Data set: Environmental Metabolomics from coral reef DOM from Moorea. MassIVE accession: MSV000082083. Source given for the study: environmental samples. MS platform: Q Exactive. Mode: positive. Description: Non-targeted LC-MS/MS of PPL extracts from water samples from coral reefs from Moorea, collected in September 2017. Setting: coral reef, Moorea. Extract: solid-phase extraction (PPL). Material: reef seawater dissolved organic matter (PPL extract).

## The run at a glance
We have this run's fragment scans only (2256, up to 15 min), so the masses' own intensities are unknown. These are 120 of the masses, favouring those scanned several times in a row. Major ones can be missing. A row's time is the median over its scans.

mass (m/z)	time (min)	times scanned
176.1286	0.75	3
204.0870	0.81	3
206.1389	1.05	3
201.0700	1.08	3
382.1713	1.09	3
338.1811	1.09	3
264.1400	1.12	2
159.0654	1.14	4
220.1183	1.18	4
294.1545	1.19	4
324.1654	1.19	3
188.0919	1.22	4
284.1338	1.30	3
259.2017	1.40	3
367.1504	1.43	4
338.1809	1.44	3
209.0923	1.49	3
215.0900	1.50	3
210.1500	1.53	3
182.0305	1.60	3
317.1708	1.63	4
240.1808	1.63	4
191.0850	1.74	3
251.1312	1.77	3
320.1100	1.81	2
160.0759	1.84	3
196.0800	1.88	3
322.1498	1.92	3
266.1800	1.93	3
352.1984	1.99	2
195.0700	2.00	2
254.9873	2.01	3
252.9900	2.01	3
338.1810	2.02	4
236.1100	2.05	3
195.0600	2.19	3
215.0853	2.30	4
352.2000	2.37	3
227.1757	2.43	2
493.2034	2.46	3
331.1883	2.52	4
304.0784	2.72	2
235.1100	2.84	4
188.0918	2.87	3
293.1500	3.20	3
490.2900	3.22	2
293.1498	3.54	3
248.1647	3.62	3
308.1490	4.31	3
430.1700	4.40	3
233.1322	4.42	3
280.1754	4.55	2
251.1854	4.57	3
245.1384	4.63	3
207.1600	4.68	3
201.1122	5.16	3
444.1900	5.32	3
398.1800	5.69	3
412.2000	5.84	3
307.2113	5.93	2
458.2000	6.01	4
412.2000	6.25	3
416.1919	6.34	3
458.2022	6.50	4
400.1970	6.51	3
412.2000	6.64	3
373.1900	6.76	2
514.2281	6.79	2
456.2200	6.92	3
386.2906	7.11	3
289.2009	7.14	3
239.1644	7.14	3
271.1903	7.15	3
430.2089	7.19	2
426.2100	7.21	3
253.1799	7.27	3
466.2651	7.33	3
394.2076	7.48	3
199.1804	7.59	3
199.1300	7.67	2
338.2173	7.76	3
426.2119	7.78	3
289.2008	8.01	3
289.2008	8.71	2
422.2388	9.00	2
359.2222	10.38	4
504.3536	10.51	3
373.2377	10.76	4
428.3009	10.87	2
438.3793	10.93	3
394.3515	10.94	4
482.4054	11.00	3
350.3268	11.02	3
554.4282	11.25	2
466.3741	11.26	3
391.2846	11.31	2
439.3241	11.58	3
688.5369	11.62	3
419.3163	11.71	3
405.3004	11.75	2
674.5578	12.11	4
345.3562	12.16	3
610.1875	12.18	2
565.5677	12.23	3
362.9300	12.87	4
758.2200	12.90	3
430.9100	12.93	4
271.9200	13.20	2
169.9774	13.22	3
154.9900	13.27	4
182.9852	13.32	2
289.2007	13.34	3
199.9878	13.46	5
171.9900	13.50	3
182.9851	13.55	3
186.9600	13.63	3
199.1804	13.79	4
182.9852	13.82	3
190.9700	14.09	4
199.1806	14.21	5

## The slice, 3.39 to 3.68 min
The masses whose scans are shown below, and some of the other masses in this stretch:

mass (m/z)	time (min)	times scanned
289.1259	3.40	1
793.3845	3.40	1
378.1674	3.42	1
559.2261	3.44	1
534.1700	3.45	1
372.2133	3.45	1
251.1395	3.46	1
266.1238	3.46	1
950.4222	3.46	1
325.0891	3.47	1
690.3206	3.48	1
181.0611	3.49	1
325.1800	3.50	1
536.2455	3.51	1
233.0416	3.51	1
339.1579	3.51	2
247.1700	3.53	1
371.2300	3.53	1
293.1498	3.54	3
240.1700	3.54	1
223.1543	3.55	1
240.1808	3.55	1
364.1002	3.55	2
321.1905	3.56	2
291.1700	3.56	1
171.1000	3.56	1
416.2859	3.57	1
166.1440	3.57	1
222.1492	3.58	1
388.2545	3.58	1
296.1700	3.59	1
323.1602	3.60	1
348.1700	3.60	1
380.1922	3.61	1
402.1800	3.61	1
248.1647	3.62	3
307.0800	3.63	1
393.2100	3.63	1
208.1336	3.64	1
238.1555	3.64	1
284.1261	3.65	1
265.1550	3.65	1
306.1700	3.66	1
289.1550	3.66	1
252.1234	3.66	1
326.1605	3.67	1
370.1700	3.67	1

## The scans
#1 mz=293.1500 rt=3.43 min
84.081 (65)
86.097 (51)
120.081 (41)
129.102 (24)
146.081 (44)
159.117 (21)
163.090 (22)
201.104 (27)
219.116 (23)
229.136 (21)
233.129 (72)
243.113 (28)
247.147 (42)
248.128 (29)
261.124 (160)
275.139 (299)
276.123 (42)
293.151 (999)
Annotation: The ion is C15H21N2O4+.
Fragment ions: m/z 293.151 C15H21N2O4+ precursor; m/z 276.123 C15H18NO4+ loss of NH3; m/z 275.139 C15H19N2O3+ loss of H2O; m/z 261.124 C14H17N2O3+ loss of CH4O; m/z 248.128 C14H18NO3+ loss of CH3NO; m/z 243.113 C14H15N2O2+; m/z 233.129 C13H17N2O2+ loss of C2H4O2; m/z 159.117 C12H15+; m/z 146.081 C6H12NO3+; m/z 129.102 C6H13N2O+; m/z 120.081 C8H10N+; m/z 86.097 C5H12N+; m/z 84.081 C5H10N+

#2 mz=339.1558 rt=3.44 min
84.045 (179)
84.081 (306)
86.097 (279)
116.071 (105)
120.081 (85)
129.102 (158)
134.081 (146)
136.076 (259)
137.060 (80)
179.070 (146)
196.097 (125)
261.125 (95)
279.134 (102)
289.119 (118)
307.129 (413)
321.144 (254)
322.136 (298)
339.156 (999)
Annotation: Ion C16H23N2O6+, likely [M+H]+ of C16H22N2O6; structure open.
Fragment ions: m/z 339.156 C16H23N2O6+ precursor; m/z 321.144 C16H21N2O5+ loss of H2O; m/z 307.129 C15H19N2O5+ loss of CH4O; m/z 289.119 C15H17N2O4+; m/z 279.134 C14H19N2O4+ loss of C2H4O2; m/z 196.097 C10H14NO3+; m/z 179.070 C10H11O3+; m/z 137.060 C8H9O2+; m/z 136.076 C8H10NO+; m/z 134.081 C5H12NO3+; m/z 129.102 C6H13N2O+; m/z 120.081 C8H10N+; m/z 116.071 C5H10NO2+; m/z 86.097 C5H12N+; m/z 84.081 C5H10N+; m/z 84.045 C4H6NO+

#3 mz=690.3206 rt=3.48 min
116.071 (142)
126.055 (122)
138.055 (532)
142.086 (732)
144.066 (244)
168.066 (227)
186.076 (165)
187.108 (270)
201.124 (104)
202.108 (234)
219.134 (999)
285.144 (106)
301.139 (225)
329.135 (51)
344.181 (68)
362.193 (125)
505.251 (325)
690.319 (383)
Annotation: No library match. No formula scored well. Fragments with one fitting formula: 168.066 C8H10NO3+, 144.066 C6H10NO3+, 142.086 C7H12NO2+, 138.055 C7H8NO2+, 126.055 C6H8NO2+, 116.071 C5H10NO2+.

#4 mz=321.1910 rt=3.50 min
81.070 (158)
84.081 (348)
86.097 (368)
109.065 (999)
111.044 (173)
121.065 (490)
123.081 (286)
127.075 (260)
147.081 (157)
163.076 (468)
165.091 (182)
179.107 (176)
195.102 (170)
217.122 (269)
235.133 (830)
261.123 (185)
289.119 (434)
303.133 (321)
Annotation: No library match. No formula scored well. Fragments with one fitting formula: 127.075 C7H11O2+, 121.065 C8H9O+, 111.044 C6H7O2+, 109.065 C7H9O+, 86.097 C5H12N+, 84.081 C5H10N+, 81.070 C6H9+.

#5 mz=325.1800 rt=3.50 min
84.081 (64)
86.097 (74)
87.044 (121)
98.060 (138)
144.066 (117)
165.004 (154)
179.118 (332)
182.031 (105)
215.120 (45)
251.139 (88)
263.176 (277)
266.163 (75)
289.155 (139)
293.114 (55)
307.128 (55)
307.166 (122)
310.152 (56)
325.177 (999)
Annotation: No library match. No formula scored well. Fragments with one fitting formula: 98.060 C5H8NO+, 87.044 C4H7O2+, 86.097 C5H12N+, 84.081 C5H10N+.

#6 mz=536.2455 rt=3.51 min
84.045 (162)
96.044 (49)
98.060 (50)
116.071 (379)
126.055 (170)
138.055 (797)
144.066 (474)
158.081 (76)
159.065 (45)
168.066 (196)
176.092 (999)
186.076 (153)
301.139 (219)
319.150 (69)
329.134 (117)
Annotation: Ion C22H38N3O12+, likely [M+H]+ of C22H37N3O12; structure open.
Ranked candidates for C22H37N3O12 [M+H]+: COC(=O)CCC(NC(=O)C(C)NC(=O)C(C)OC1C(O)C(CO)OC(OC)C1NC(C)=O)C(=O)OC (in silico), p=0.15; other, p=0.85
Fragment ions: m/z 329.134 C14H21N2O7+; m/z 319.150 C13H23N2O7+; m/z 301.139 C13H21N2O6+; m/z 186.076 C8H12NO4+; m/z 176.092 C7H14NO4+; m/z 168.066 C8H10NO3+; m/z 159.065 C7H11O4+; m/z 158.081 C7H12NO3+; m/z 144.066 C6H10NO3+; m/z 138.055 C7H8NO2+; m/z 126.055 C6H8NO2+; m/z 116.071 C5H10NO2+; m/z 98.060 C5H8NO+; m/z 96.044 C5H6NO+; m/z 84.045 C4H6NO+

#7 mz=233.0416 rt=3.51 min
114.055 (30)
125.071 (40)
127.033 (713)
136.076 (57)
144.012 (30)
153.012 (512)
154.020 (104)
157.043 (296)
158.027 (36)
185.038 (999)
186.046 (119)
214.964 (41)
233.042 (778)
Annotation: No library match. Candidate ion formulas, none certain: C8H13N2O2S2+, score 0.52. Top candidate: [M+H]+ of C8H12N2O2S2. Under C8H13N2O2S2+: peaks explained: 185.038 C7H9N2O2S+, 157.043 C6H9N2OS+, 153.012 C6H5N2OS+, 136.076 C8H10NO+, 127.033 C5H7N2S+, 125.071 C6H9N2O+. Mass differences fit CH4S to 185.038.

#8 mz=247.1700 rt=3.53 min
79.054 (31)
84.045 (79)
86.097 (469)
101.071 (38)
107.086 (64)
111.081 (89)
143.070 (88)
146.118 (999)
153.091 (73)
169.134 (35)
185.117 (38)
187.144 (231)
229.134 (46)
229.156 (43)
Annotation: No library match. No formula scored well. Fragments with one fitting formula: 111.081 C7H11O+, 107.086 C8H11+, 86.097 C5H12N+.

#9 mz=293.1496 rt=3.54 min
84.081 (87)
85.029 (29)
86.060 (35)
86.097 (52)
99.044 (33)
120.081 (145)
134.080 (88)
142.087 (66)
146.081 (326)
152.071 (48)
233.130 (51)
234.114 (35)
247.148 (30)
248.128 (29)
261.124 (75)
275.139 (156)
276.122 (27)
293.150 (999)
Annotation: The ion is C15H21N2O4+.
Fragment ions: m/z 293.150 C15H21N2O4+ precursor; m/z 276.122 C15H18NO4+ loss of NH3; m/z 275.139 C15H19N2O3+ loss of H2O; m/z 261.124 C14H17N2O3+ loss of CH4O; m/z 248.128 C14H18NO3+ loss of CH3NO; m/z 152.071 C8H10NO2+; m/z 146.081 C6H12NO3+; m/z 142.087 C7H12NO2+; m/z 120.081 C8H10N+; m/z 99.044 C5H7O2+; m/z 86.097 C5H12N+; m/z 86.060 C4H8NO+; m/z 85.029 C4H5O2+; m/z 84.081 C5H10N+

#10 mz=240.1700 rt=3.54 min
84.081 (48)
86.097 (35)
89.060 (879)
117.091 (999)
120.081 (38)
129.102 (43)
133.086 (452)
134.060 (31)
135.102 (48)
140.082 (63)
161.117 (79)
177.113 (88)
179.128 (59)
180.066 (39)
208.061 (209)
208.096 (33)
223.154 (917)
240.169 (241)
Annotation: Best ion formula, uncertain: C12H22N3O2+.
Fragment ions: m/z 240.169 C12H22N3O2+ precursor; m/z 140.082 C6H10N3O+; m/z 129.102 C6H13N2O+; m/z 117.091 C6H13O2+; m/z 84.081 C5H10N+

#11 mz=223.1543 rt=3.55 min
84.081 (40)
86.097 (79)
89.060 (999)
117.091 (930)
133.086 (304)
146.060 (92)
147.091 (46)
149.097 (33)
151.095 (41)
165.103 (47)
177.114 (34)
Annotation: Tentatively 3,6,9,12-Tetraoxatetradecan-1-ol, CCOCCOCCOCCOCCO (C10H22O5, [M+H]+).
Ranked candidates for C10H22O5 [M+H]+: 3,6,9,12-Tetraoxatetradecan-1-ol, CCOCCOCCOCCOCCO, p=0.56; other, p=0.44
Fragment ions: m/z 133.086 C6H13O3+ loss of C4H10O2; m/z 117.091 C6H13O2+; m/z 89.060 C4H9O2+

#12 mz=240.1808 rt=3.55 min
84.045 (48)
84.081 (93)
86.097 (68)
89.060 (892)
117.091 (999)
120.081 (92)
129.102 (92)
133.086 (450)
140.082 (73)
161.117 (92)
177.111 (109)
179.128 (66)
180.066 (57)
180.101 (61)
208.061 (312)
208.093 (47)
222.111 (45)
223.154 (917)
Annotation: Appears at about the same time as scan 11, and the two masses fit one molecule, C10H22O5, as [M+H]+ there and [M+NH4]+ here. Tentatively 3,6,9,12-Tetraoxatetradecan-1-ol, CCOCCOCCOCCOCCO (C10H22O5, [M+NH4]+). Likely class: Organooxygen compounds.
Ranked candidates for C10H22O5 [M+NH4]+: 3,6,9,12-Tetraoxatetradecan-1-ol, CCOCCOCCOCCOCCO, p=0.66; other, p=0.34
Fragment ions: m/z 223.154 C10H23O5+ loss of NH3; m/z 179.128 C8H19O4+ loss of C2H7NO; m/z 177.111 C8H17O4+; m/z 161.117 C8H17O3+; m/z 117.091 C6H13O2+; m/z 89.060 C4H9O2+

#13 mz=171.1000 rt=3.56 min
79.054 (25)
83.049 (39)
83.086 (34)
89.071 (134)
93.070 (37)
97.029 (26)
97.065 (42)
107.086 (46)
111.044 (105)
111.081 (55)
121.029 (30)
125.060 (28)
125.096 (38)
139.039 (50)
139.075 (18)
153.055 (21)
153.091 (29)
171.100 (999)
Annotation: Best ion formula, uncertain: C7H16NaO3+. This ion alone may not settle the call.

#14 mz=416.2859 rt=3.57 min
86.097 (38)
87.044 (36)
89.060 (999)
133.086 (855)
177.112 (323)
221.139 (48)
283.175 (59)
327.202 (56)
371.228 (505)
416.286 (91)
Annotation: Ion C18H42NO9+, likely [M+NH4]+ of C18H38O9; structure open.
Ranked candidates for C18H38O9 [M+NH4]+: 3,6,9,12,15,18,21,24-octaoxahexacosan-1-ol, CCOCCOCCOCCOCCOCCOCCOCCOCCO, p=0.41; other, p=0.59
Fragment ions: m/z 416.286 C18H42NO9+ precursor; m/z 371.228 C16H35O9+ loss of C2H7N; m/z 327.202 C14H31O8+ loss of C4H11NO; m/z 283.175 C12H27O7+; m/z 221.139 C10H21O5+; m/z 177.112 C8H17O4+; m/z 133.086 C6H13O3+; m/z 89.060 C4H9O2+

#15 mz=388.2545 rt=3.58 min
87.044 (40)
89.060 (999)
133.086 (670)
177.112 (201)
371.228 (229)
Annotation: [M+NH4]+ of C16H34O9: Octaethylene glycol, OCCOCCOCCOCCOCCOCCOCCOCCO. Likely class: Organooxygen compounds.
Ranked candidates for C16H34O9 [M+NH4]+: Octaethylene glycol, OCCOCCOCCOCCOCCOCCOCCOCCO, p=0.91; other, p=0.09
Fragment ions: m/z 371.228 C16H35O9+ loss of NH3; m/z 177.112 C8H17O4+ (piece *CCOCCOCCOCCO); m/z 133.086 C6H13O3+ (piece *CCOCCOCCO); m/z 89.060 C4H9O2+ (piece *CCOCCO)

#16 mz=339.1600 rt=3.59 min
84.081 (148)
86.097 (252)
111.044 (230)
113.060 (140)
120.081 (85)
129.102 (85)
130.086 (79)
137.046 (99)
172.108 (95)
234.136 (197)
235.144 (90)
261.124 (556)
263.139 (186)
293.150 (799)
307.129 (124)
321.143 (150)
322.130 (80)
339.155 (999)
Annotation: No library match. No formula scored well. Fragments with one fitting formula: 172.108 C7H14N3O2+, 137.046 C5H5N4O+, 130.086 C6H12NO2+, 129.102 C6H13N2O+, 120.081 C8H10N+, 113.060 C6H9O2+, 111.044 C6H7O2+, 86.097 C5H12N+, 84.081 C5H10N+.

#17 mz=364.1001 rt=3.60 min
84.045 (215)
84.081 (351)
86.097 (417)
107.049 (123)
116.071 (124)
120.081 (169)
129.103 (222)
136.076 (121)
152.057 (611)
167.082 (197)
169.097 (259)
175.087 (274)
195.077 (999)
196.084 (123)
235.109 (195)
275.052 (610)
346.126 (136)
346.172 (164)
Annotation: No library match. Candidate ion formulas, none certain: C13H22N3O5S2+, score 0.33. Fragments with one fitting formula: 169.097 C8H13N2O2+, 167.082 C8H11N2O2+, 136.076 C8H10NO+, 129.103 C6H13N2O+, 120.081 C8H10N+, 116.071 C5H10NO2+, 107.049 C7H7O+, 86.097 C5H12N+, 84.081 C5H10N+, 84.045 C4H6NO+.

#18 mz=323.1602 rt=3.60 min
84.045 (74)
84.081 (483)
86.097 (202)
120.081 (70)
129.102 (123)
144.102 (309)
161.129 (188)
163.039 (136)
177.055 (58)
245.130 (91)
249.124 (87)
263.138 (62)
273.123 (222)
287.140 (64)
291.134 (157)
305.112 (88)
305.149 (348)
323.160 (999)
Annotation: Tentatively COC(=O)C(CCCCN)NC(=O)C=Cc1ccc(O)c(O)c1 or a related isomer (C16H22N2O5, [M+H]+).
Fragment ions: m/z 323.160 C16H23N2O5+ precursor; m/z 305.149 C16H21N2O4+ loss of H2O; m/z 291.134 C15H19N2O4+ loss of CH4O; m/z 287.140 C16H19N2O3+ loss of 2 H2O; m/z 273.123 C15H17N2O3+; m/z 249.124 C13H17N2O3+ loss of C3H6O2; m/z 177.055 C10H9O3+; m/z 163.039 C9H7O3+; m/z 161.129 C7H17N2O2+; m/z 144.102 C7H14NO2+; m/z 129.102 C6H13N2O+; m/z 120.081 C8H10N+; m/z 86.097 C5H12N+; m/z 84.081 C5H10N+; m/z 84.045 C4H6NO+

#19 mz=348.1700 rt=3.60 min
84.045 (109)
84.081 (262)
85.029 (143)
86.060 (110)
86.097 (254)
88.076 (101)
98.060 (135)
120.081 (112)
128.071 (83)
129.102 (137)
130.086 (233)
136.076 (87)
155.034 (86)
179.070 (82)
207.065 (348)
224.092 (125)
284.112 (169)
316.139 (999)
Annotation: Reads as calcium adduct ion (CaC14H30NO6+).

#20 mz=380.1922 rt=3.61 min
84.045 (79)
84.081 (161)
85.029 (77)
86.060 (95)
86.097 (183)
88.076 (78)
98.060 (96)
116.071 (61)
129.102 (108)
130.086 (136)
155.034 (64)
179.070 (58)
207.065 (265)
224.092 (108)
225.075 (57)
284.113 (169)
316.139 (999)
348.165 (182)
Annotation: Ion C16H30NO9+, likely [M+H]+ of C16H29NO9; structure open.
Fragment ions: m/z 348.165 C15H26NO8+ loss of CH4O; m/z 316.139 C14H22NO7+; m/z 284.113 C13H18NO6+; m/z 207.065 C11H11O4+; m/z 179.070 C10H11O3+; m/z 155.034 C7H7O4+; m/z 130.086 C6H12NO2+; m/z 116.071 C5H10NO2+; m/z 98.060 C5H8NO+; m/z 88.076 C4H10NO+; m/z 86.097 C5H12N+; m/z 86.060 C4H8NO+; m/z 85.029 C4H5O2+; m/z 84.081 C5H10N+; m/z 84.045 C4H6NO+

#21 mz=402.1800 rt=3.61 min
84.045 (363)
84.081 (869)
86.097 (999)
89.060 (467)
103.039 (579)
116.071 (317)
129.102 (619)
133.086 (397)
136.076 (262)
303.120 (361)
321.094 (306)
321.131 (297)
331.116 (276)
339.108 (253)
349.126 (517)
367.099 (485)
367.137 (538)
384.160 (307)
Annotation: Reads as calcium adduct ion (CaC17H32NO7+). A better scan would help confirm this.

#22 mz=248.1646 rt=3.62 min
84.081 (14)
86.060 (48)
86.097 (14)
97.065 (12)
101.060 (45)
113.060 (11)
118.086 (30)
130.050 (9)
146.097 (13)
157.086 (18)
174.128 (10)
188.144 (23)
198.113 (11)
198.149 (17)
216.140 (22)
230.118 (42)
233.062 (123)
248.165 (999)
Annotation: The ion is C15H22NO2+.

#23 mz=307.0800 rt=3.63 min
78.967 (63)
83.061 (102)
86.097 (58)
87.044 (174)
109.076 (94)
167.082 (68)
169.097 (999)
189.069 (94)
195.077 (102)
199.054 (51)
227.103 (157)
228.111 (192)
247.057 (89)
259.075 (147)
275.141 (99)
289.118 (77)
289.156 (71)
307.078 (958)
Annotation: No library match. No formula scored well. Fragments with one fitting formula: 169.097 C8H13N2O2+, 167.082 C8H11N2O2+, 109.076 C6H9N2+, 87.044 C4H7O2+, 86.097 C5H12N+, 83.061 C4H7N2+.

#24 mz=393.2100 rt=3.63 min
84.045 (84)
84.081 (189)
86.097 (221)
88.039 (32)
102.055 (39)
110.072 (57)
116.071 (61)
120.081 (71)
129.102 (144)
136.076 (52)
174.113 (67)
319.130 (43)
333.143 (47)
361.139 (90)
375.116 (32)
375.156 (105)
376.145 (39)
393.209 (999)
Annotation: Appears at about the same time as scan 15, and the two masses fit one molecule, C16H34O9, as [M+NH4]+ there and [M+Na]+ here. Going by this scan only: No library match. No formula scored well. Fragments with one fitting formula: 174.113 C8H16NO3+, 136.076 C8H10NO+, 129.102 C6H13N2O+, 120.081 C8H10N+, 116.071 C5H10NO2+, 102.055 C4H8NO2+, 88.039 C3H6NO2+, 86.097 C5H12N+, 84.081 C5H10N+, 84.045 C4H6NO+.

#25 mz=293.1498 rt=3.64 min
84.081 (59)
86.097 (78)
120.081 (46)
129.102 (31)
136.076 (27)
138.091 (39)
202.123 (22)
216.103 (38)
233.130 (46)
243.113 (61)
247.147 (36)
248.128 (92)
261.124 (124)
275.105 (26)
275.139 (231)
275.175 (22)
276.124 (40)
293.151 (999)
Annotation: The ion is C15H21N2O4+.
Fragment ions: m/z 293.151 C15H21N2O4+ precursor; m/z 276.124 C15H18NO4+ loss of NH3; m/z 275.139 C15H19N2O3+ loss of H2O; m/z 261.124 C14H17N2O3+ loss of CH4O; m/z 248.128 C14H18NO3+ loss of CH3NO; m/z 243.113 C14H15N2O2+; m/z 216.103 C13H14NO2+ loss of C2H7NO2; m/z 202.123 C13H16NO+ loss of C2H5NO3; m/z 138.091 C8H12NO+; m/z 136.076 C8H10NO+; m/z 129.102 C6H13N2O+; m/z 120.081 C8H10N+; m/z 86.097 C5H12N+; m/z 84.081 C5H10N+

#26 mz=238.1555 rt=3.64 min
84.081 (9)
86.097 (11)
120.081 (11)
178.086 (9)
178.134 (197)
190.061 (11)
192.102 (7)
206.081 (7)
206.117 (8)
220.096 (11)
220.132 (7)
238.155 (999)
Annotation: Best ion formula, uncertain: C12H20N3O2+. This ion alone may not settle the call.
Fragment ions: m/z 238.155 C12H20N3O2+ precursor; m/z 178.134 C10H16N3+ loss of C2H4O2; m/z 178.086 C10H12NO2+ loss of C2H8N2; m/z 120.081 C8H10N+; m/z 86.097 C5H12N+; m/z 84.081 C5H10N+

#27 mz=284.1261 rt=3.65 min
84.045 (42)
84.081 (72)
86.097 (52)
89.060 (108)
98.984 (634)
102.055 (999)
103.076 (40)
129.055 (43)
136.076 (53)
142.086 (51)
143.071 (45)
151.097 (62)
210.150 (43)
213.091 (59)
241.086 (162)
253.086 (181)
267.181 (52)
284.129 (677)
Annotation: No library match. Candidate ion formulas, none certain: C10H23NO6P+, score 0.27. Fragments with one fitting formula: 151.097 C6H15O4+, 142.086 C7H12NO2+, 136.076 C8H10NO+, 102.055 C4H8NO2+, 89.060 C4H9O2+, 86.097 C5H12N+, 84.081 C5H10N+.

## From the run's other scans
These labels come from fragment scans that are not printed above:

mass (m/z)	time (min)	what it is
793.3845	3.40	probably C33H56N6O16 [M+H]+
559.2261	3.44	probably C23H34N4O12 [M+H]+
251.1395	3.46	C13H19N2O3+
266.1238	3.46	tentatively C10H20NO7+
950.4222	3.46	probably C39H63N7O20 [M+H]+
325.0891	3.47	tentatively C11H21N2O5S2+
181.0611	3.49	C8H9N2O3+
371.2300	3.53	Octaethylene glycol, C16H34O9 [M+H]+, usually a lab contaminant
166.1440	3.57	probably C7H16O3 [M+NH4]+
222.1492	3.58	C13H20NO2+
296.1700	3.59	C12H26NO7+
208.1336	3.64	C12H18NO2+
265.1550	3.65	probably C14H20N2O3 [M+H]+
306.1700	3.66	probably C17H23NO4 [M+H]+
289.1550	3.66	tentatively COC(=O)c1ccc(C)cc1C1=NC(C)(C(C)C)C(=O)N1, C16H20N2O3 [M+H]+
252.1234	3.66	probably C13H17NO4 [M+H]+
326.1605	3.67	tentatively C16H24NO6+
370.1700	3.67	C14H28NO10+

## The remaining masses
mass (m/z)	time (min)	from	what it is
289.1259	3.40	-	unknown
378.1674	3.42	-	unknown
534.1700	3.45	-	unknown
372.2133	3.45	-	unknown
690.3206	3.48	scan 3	unknown
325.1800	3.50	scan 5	unknown
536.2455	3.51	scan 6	probably C22H37N3O12 [M+H]+
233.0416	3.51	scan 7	unknown
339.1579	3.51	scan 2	probably C16H22N2O6 [M+H]+
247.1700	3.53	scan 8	unknown
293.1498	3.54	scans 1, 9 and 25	C15H21N2O4+
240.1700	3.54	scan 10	tentatively C12H22N3O2+
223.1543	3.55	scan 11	tentatively 3,6,9,12-Tetraoxatetradecan-1-ol, C10H22O5 [M+H]+, usually a lab contaminant
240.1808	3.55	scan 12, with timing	probably [M+NH4]+ of the molecule that gives 223.1543 (tentatively 3,6,9,12-Tetraoxatetradecan-1-ol), usually a lab contaminant
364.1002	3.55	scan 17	unknown
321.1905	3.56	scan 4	unknown
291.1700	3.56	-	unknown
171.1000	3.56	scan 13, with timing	probably [M+Na]+ of the molecule that gives 166.1440 (C7H16O3)
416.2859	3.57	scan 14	probably C18H38O9 [M+NH4]+
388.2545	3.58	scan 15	Octaethylene glycol, C16H34O9 [M+NH4]+, usually a lab contaminant
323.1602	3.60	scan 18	tentatively COC(=O)C(CCCCN)NC(=O)C=Cc1ccc(O)c(O)c1 or an isomer, C16H22N2O5 [M+H]+
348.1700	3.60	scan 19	probably a calcium adduct ion
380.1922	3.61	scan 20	probably C16H29NO9 [M+H]+
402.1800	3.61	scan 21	probably a calcium adduct ion
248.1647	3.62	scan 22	probably C15H22NO2+
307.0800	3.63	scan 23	unknown
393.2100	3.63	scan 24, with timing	probably [M+Na]+ of the molecule that gives 388.2545 (Octaethylene glycol), usually a lab contaminant
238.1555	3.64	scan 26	tentatively C12H20N3O2+
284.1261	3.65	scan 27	unknown

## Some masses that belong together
- At 3.55 min, 2 masses probably come from one molecule, tentatively 3,6,9,12-Tetraoxatetradecan-1-ol (C10H22O5), usually a lab contaminant: 223.1543 [M+H]+ and 240.1808 [M+NH4]+.
- At 3.57 min, 2 masses probably come from one molecule, C7H16O3: 166.1440 [M+NH4]+ and 171.1000 [M+Na]+.
- At 3.58 min, 2 masses probably come from one molecule, Octaethylene glycol (C16H34O9), usually a lab contaminant: 388.2545 [M+NH4]+ and 393.2100 [M+Na]+.